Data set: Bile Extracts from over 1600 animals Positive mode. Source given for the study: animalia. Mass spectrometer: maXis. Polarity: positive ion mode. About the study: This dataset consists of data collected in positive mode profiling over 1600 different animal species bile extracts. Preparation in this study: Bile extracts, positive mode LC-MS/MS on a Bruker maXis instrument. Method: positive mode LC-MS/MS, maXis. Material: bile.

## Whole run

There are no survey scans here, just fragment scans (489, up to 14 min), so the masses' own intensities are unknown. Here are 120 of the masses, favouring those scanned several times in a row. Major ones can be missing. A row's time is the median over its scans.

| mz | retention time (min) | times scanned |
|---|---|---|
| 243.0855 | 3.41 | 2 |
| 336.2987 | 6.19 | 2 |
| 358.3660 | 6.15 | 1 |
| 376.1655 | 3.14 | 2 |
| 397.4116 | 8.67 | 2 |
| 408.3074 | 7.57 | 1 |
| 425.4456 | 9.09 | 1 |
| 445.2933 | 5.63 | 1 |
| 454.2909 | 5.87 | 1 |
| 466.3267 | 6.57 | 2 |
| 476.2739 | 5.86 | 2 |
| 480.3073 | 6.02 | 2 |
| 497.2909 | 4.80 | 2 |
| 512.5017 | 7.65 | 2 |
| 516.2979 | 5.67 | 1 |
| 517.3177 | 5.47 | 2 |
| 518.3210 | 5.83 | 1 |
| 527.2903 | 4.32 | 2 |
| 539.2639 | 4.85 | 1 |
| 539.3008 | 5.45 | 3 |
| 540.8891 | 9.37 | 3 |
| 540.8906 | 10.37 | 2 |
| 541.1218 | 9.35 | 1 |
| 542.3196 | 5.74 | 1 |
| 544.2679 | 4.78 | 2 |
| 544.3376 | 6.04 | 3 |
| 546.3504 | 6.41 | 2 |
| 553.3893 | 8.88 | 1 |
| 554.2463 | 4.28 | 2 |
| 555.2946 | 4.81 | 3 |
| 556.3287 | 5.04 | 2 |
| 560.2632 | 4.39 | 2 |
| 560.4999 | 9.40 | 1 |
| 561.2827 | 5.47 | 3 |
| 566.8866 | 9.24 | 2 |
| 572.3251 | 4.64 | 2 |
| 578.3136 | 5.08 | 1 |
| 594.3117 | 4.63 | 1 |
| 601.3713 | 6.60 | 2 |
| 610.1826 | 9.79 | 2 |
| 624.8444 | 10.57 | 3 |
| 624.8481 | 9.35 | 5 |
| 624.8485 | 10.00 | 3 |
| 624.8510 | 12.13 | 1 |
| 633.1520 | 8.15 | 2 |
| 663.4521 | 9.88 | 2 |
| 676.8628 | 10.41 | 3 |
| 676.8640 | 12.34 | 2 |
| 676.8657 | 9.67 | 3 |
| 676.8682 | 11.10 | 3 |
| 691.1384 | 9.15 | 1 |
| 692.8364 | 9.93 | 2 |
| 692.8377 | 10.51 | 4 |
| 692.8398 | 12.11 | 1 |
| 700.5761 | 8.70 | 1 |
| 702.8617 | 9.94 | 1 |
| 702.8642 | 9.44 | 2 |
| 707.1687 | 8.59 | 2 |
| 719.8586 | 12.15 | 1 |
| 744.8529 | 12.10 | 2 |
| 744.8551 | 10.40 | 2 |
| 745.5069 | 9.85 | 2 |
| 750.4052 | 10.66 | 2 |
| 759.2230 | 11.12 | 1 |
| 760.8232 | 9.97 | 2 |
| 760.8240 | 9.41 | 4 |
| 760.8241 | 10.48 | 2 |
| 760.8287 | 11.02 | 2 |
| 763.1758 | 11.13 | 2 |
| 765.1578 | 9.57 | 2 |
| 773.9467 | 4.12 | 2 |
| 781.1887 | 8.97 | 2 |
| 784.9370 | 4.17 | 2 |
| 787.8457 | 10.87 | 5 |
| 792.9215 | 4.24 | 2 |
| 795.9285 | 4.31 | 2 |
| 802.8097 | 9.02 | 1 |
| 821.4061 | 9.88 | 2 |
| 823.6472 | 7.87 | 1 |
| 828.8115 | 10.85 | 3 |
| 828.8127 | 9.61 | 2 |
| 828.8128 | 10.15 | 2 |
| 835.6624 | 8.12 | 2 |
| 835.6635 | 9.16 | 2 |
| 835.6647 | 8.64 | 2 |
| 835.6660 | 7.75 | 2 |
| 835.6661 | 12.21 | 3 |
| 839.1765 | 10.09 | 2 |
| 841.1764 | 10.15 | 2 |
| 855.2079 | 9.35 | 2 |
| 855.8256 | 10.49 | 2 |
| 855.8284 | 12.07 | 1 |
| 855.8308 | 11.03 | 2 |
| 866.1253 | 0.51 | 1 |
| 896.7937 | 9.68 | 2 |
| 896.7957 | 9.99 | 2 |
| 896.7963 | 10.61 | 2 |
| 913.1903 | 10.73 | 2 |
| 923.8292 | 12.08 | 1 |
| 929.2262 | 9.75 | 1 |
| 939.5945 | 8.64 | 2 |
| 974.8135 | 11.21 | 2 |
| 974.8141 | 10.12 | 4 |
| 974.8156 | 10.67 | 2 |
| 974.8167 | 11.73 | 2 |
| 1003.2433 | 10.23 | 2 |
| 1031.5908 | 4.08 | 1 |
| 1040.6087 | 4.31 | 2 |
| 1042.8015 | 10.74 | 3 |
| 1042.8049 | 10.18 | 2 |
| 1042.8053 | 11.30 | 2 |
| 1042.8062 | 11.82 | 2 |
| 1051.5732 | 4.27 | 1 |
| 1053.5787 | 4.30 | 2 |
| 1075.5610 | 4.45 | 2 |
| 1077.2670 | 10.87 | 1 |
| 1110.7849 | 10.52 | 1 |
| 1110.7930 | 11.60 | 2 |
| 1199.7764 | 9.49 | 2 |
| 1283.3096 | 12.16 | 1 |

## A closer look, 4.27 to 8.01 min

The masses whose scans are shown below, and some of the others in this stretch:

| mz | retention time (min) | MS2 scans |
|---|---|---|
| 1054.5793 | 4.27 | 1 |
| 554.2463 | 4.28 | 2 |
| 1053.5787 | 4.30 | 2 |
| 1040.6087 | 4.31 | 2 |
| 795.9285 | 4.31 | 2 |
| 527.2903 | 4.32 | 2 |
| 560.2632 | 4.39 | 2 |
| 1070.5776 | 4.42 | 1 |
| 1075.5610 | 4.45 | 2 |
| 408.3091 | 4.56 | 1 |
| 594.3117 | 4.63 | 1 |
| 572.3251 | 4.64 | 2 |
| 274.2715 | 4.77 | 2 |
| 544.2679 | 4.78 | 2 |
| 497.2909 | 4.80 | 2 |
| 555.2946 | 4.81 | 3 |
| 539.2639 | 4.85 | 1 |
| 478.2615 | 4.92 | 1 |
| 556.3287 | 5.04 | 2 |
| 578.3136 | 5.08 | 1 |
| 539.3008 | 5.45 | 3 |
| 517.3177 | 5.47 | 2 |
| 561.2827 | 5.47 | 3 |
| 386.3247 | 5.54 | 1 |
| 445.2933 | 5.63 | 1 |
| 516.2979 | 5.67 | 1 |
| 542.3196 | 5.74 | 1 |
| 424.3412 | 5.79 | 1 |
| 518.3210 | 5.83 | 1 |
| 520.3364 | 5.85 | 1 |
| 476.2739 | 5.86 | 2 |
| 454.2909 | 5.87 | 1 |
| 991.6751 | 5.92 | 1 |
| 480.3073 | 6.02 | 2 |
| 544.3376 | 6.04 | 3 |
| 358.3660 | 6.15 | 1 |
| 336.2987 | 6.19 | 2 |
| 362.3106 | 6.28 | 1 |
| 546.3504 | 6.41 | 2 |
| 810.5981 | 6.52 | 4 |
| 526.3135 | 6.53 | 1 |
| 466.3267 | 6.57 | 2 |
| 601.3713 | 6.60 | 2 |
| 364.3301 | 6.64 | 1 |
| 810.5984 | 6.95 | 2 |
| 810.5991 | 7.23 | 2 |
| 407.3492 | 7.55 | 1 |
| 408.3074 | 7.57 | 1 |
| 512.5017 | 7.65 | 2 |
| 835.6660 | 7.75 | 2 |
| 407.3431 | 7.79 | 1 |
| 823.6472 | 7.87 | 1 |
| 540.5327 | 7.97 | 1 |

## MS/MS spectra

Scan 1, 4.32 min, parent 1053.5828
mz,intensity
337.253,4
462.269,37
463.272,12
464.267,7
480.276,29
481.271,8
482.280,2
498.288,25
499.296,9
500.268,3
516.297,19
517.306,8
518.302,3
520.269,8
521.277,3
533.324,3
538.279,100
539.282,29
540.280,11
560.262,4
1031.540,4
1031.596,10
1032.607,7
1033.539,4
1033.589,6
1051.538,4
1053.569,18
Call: Ion formula C52H90N2NaO14S2+; adduct and structure open. Some main peaks are unassigned, so the spectrum may be mixed.

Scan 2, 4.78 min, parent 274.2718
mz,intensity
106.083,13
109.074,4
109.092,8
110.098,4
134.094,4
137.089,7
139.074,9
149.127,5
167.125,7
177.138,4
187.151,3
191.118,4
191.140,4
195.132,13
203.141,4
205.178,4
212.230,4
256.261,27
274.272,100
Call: Tentative composition C16H36NO2+. A better scan would help confirm this.

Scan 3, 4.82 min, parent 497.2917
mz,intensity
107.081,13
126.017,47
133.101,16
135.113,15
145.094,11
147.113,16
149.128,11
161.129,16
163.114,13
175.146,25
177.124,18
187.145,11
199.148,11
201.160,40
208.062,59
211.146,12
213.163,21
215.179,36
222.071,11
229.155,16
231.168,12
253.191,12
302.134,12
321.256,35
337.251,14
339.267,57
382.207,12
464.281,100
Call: Ion formula C27H45O6S+; adduct and structure open. A better scan would help confirm this. Some main peaks are unassigned, so the spectrum may be mixed.

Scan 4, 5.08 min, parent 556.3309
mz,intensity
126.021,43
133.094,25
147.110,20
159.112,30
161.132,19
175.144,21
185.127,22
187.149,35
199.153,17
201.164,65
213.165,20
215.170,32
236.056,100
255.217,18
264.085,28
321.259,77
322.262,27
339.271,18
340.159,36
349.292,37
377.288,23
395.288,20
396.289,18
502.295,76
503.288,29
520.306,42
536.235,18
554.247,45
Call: Likely formula C29H49NO7S ([M+H]+, ion C29H50NO7S+). (p = 0.79). Likely class: Steroids and steroid derivatives.
Candidates for C29H49NO7S [M+H]+, with the chance of each: CC(C(=O)CCC(C)C1CCC2C3C(O)CC4CC(O)CCC4(C)C3CCC12C)C(=O)NCCS(=O)(=O)O (in silico), p=0.23 | none of these, p=0.77
Fragment ions: 126.021: C2H8NO3S+ | 161.132: C12H17+ | 199.153: C12H23S+ | 201.164: C15H21+ | 213.165: C16H21+ | 321.259: C21H37S+ | 339.271: C21H39OS+ | 340.159: C17H26NO4S+ | 520.306: C29H46NO5S+ loss of 2 H2O

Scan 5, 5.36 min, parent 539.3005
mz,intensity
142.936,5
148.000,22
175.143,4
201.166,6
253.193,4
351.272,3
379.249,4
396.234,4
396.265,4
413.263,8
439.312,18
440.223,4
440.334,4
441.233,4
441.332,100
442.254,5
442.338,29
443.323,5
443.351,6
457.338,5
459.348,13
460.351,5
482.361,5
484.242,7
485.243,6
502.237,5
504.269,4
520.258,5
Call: Likely formula C27H48O7S ([M+Na]+, ion C27H48NaO7S+). (p = 0.87). Likely class: Steroids and steroid derivatives. A better scan would help confirm this.
Fragment ions: 201.166: C12H25S+ | 441.233: C23H37O6S+ | 441.332: C27H46NaO3+ loss of H2O4S | 443.351: C27H48NaO3+ loss of O4S | 459.348: C27H48NaO4+ loss of SO3

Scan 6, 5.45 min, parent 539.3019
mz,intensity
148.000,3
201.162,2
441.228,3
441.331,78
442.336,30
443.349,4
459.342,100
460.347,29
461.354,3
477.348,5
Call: Likely formula C27H48O7S ([M+Na]+, ion C27H48NaO7S+). (p = 0.86). Likely class: Steroids and steroid derivatives.
Fragment ions: 441.331: C27H46NaO3+ loss of H2O4S | 443.349: C27H48NaO3+ loss of O4S | 459.342: C27H48NaO4+ loss of SO3

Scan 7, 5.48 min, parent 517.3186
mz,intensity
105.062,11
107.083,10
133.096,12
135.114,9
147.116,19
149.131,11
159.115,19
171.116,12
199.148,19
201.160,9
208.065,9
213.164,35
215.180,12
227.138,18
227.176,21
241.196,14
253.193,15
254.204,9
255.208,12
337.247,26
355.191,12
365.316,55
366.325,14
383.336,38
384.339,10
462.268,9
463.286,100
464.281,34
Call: Appears at about the same time as scan 5, and together they fit one molecule, C27H48O7S, as [M+Na]+ there and [M+H]+ here. The ion is then C27H49O7S+.
Candidates for C27H48O7S [M+H]+, with the chance of each: CC(CCCC(C)C1CCC2C3C(O)CC4CC(O)CCC4(C)C3CC(O)C12C)COS(=O)(=O)O (in silico), p=0.13 | none of these, p=0.87
Fragment ions: 147.116: C11H15+ | 149.131: C11H17+ | 159.115: C12H15+ | 171.116: C13H15+ | 199.148: C15H19+ | 213.164: C16H21+ | 215.180: C16H23+ | 241.196: C18H25+ | 253.193: C19H25+ | 255.208: C19H27+ | 355.191: C19H31O4S+ | 383.336: C24H47OS+ | 463.286: C27H43O4S+ loss of 3 H2O

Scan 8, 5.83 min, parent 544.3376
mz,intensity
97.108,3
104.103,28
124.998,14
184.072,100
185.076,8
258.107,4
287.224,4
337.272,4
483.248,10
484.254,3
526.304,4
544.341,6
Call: Likely formula C28H50NO7P ([M+H]+, ion C28H51NO7P+). A better scan would help confirm this. (p = 0.74).
Fragment ions: 184.072: C5H15NO4P+ | 544.341: C28H51NO7P+ (precursor)

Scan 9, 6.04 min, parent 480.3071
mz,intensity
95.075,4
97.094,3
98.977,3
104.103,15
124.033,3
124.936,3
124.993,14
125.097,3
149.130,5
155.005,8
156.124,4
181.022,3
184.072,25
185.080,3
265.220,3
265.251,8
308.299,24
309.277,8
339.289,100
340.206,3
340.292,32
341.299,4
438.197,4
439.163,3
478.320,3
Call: Ion formula C23H47NO7P+; adduct and structure open. (p = 0.97). Likely class: Glycerophospholipids. A better scan would help confirm this.
Fragment ions: 184.072: C5H15NO4P+ | 265.251: C18H33O+ | 309.277: C20H37O2+ | 339.289: C21H39O3+

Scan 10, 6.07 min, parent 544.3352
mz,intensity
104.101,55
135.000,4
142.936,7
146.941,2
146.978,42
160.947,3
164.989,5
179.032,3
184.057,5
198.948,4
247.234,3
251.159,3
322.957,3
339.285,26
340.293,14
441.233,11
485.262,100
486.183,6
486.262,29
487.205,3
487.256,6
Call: Likely the lipid LPC 18:1 (C26H52NO7P, [M+Na]+). (p = 0.77).
Fragment ions: 184.057: C6H11NNaO4+ | 339.285: C19H40NaO3+ | 441.233: C21H39NaO6P+ | 485.262: C23H43NaO7P+ loss of C3H9N | 486.262: C22H42NNaO7P+ loss of C4H10

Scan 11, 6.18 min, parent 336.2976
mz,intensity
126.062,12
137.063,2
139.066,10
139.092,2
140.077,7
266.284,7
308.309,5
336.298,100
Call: Tentative composition C20H38N3O+. A better scan would help confirm this.

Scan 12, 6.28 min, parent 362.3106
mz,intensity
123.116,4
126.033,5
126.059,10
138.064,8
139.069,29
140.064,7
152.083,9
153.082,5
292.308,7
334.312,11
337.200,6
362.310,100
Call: Tentative composition C20H41N3NaO+. Another ion of the same compound would help confirm this.

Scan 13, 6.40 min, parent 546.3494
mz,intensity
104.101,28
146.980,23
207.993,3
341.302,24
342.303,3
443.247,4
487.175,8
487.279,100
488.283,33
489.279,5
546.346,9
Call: Tentatively the lipid LPC 18:0 (C26H54NO7P, [M+Na]+). (p = 0.68).
Fragment ions: 146.980: C2H5NaO4P+ | 341.302: C21H41O3+ | 487.279: C23H45NaO7P+ loss of C3H9N | 546.346: C26H54NNaO7P+ (precursor)

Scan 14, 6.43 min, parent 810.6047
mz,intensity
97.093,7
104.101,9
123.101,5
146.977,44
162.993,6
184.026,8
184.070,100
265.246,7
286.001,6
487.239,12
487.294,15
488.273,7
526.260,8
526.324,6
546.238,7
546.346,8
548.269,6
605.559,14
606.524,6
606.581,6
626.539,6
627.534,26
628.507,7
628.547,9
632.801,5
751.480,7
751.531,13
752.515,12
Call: Tentative composition C46H85NO8P+.

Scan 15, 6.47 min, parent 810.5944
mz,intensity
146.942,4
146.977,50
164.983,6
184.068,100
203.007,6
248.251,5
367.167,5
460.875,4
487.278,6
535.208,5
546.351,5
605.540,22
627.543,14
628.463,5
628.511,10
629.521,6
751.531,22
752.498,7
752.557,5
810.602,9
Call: Tentative composition C46H85NO8P+. Some main peaks are unassigned, so the spectrum may be mixed.

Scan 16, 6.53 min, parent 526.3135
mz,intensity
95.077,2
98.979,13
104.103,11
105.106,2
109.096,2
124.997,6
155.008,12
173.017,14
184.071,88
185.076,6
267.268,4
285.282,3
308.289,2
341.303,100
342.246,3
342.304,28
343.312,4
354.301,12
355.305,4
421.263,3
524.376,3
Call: Tentatively the lipid LPS 18:0 (C24H48NO9P, [M+H]+). (p = 0.57).
Fragment ions: 184.071: C5H15NO4P+ | 267.268: C18H35O+ | 341.303: C21H41O3+ | 354.301: C21H40NO3+

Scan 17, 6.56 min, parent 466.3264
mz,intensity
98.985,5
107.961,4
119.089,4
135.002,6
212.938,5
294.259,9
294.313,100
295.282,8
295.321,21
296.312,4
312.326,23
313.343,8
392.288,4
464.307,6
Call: Tentatively the lipid LPE O-18:1 (C23H48NO6P, [M+H]+). A better scan would help confirm this. (p = 0.57).
Fragment ions: 98.985: H4O4P+ | 294.313: C20H40N+ | 312.326: C20H42NO+ | 313.343: C21H45O+

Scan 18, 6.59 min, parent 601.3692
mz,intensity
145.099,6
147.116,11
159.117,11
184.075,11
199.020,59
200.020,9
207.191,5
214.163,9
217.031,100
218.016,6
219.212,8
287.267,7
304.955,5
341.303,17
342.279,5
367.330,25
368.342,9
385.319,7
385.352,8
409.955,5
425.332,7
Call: Likely formula C33H54O8 ([M+Na]+, ion C33H54NaO8+). (p = 0.88). Likely class: Steroids and steroid derivatives.
Fragment ions: 159.117: C12H15+ | 199.020: C6H8NaO6+ | 217.031: C6H10NaO7+ | 219.212: C16H27+ | 341.303: C21H41O3+

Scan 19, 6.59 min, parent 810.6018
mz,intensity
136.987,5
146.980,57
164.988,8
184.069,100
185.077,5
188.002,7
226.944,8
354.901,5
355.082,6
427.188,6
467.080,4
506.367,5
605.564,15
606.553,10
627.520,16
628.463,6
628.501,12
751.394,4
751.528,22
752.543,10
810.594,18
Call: Tentative composition C44H86NNaO8P+. (p = 0.51). Likely class: Glycerophospholipids.
Fragment ions: 185.077: C7H14NaO4+ | 628.463: C33H68NNaO6P+ | 751.528: C41H77NaO8P+ loss of C3H9N | 810.594: C44H86NNaO8P+ (precursor)

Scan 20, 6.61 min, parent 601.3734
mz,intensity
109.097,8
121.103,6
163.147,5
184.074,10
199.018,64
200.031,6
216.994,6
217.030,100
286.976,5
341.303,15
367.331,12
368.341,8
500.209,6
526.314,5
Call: Likely formula C33H54O8 ([M+Na]+, ion C33H54NaO8+). (p = 0.88). Likely class: Steroids and steroid derivatives.
Fragment ions: 163.147: C12H19+ | 216.994: C5H6NaO8+ | 341.303: C21H41O3+

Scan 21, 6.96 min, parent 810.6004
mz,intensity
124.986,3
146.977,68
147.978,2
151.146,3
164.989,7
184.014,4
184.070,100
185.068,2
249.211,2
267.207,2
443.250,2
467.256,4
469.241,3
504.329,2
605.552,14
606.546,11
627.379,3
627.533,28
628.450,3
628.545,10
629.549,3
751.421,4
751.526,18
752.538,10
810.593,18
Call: Ion formula C46H85NO8P+; adduct and structure open. A better scan would help confirm this.

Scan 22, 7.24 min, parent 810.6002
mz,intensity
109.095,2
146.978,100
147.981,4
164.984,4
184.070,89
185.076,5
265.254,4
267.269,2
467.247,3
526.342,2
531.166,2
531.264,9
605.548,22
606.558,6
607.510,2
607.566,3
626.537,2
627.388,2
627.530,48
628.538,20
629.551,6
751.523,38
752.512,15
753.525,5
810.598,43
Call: Tentative composition C46H85NO8P+. A better scan would help confirm this.

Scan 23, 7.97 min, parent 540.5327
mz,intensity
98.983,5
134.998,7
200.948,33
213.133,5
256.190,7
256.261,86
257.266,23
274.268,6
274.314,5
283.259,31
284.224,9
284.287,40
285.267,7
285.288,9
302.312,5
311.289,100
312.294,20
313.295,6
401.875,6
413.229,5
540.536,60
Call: Tentative composition C34H70NO3+. A better scan would help confirm this. Some main peaks are unassigned, so the spectrum may be mixed.

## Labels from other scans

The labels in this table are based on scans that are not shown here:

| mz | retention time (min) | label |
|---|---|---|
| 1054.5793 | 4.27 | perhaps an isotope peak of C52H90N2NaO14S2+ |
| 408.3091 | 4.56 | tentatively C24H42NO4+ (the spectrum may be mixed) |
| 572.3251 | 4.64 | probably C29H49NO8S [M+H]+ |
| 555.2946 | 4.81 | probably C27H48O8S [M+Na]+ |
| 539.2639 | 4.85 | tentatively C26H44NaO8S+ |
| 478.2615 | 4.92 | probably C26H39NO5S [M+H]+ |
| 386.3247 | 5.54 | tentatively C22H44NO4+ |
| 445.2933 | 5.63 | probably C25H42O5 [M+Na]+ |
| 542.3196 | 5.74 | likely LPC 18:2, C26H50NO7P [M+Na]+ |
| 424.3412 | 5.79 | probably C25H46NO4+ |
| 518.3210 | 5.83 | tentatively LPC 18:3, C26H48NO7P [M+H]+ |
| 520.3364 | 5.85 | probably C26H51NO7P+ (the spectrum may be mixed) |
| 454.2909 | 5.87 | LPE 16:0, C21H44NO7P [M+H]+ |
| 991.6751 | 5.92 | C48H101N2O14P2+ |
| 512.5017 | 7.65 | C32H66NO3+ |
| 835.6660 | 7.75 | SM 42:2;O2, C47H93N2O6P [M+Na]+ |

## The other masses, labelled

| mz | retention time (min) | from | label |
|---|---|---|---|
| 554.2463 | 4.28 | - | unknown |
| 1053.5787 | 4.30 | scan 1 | probably C52H90N2NaO14S2+ (the spectrum may be mixed) |
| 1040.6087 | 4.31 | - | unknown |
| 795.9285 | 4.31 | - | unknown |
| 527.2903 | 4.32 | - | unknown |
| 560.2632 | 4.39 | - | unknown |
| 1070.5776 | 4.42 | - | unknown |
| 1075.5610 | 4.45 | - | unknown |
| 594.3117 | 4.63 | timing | probably [M+Na]+ of the molecule that gives 572.3251 (C29H49NO8S) |
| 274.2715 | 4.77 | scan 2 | tentatively C16H36NO2+ |
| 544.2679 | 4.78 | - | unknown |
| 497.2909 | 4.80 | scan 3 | probably C27H45O6S+ (the spectrum may be mixed) |
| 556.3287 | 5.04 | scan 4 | probably C29H49NO7S [M+H]+ |
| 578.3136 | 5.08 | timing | probably [M+Na]+ of the molecule that gives 556.3287 (C29H49NO7S) |
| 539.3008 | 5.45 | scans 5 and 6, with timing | probably [M+Na]+ of the molecule that gives 517.3177 (C27H48O7S) |
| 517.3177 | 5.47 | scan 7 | probably C27H48O7S [M+H]+ |
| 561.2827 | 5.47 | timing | probably [M+2Na-H]+ of the molecule that gives 517.3177 (C27H48O7S) |
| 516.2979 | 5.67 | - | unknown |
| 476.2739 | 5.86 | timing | probably [M+Na]+ of the molecule that gives 454.2909 (LPE 16:0) |
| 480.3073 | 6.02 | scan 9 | probably C23H47NO7P+ |
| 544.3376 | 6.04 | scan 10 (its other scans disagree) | likely LPC 18:1, C26H52NO7P [M+Na]+ |
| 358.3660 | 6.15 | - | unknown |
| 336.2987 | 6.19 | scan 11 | tentatively C20H38N3O+ |
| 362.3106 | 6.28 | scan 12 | tentatively C20H41N3NaO+ |
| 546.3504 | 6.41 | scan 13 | tentatively LPC 18:0, C26H54NO7P [M+Na]+ |
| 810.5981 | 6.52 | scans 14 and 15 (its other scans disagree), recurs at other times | tentatively C46H85NO8P+ (perhaps background, or a peak's tail) |
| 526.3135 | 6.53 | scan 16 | tentatively LPS 18:0, C24H48NO9P [M+H]+ |
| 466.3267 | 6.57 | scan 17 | tentatively LPE O-18:1, C23H48NO6P [M+H]+ |
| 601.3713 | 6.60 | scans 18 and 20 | probably C33H54O8 [M+Na]+ |
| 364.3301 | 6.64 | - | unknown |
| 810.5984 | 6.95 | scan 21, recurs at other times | probably C46H85NO8P+ (perhaps background, or a peak's tail) |
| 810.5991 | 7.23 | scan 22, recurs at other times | tentatively C46H85NO8P+ (perhaps background, or a peak's tail) |
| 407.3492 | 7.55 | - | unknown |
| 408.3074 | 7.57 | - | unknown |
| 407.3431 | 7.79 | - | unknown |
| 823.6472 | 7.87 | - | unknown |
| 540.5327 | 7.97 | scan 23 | tentatively C34H70NO3+ (the spectrum may be mixed) |

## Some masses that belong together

- At 4.64 min, 2 masses probably come from one molecule, C29H49NO8S: 572.3251 [M+H]+ and 594.3117 [M+Na]+.
- At 5.04 min, 2 masses probably come from one molecule, C29H49NO7S: 556.3287 [M+H]+ and 578.3136 [M+Na]+.
- At 5.47 min, 3 masses probably come from one molecule, C27H48O7S: 517.3177 [M+H]+, 539.3008 [M+Na]+ and 561.2827 [M+2Na-H]+.
- At 5.87 min, 2 masses probably come from one molecule, LPE 16:0 (C21H44NO7P): 454.2909 [M+H]+ and 476.2739 [M+Na]+.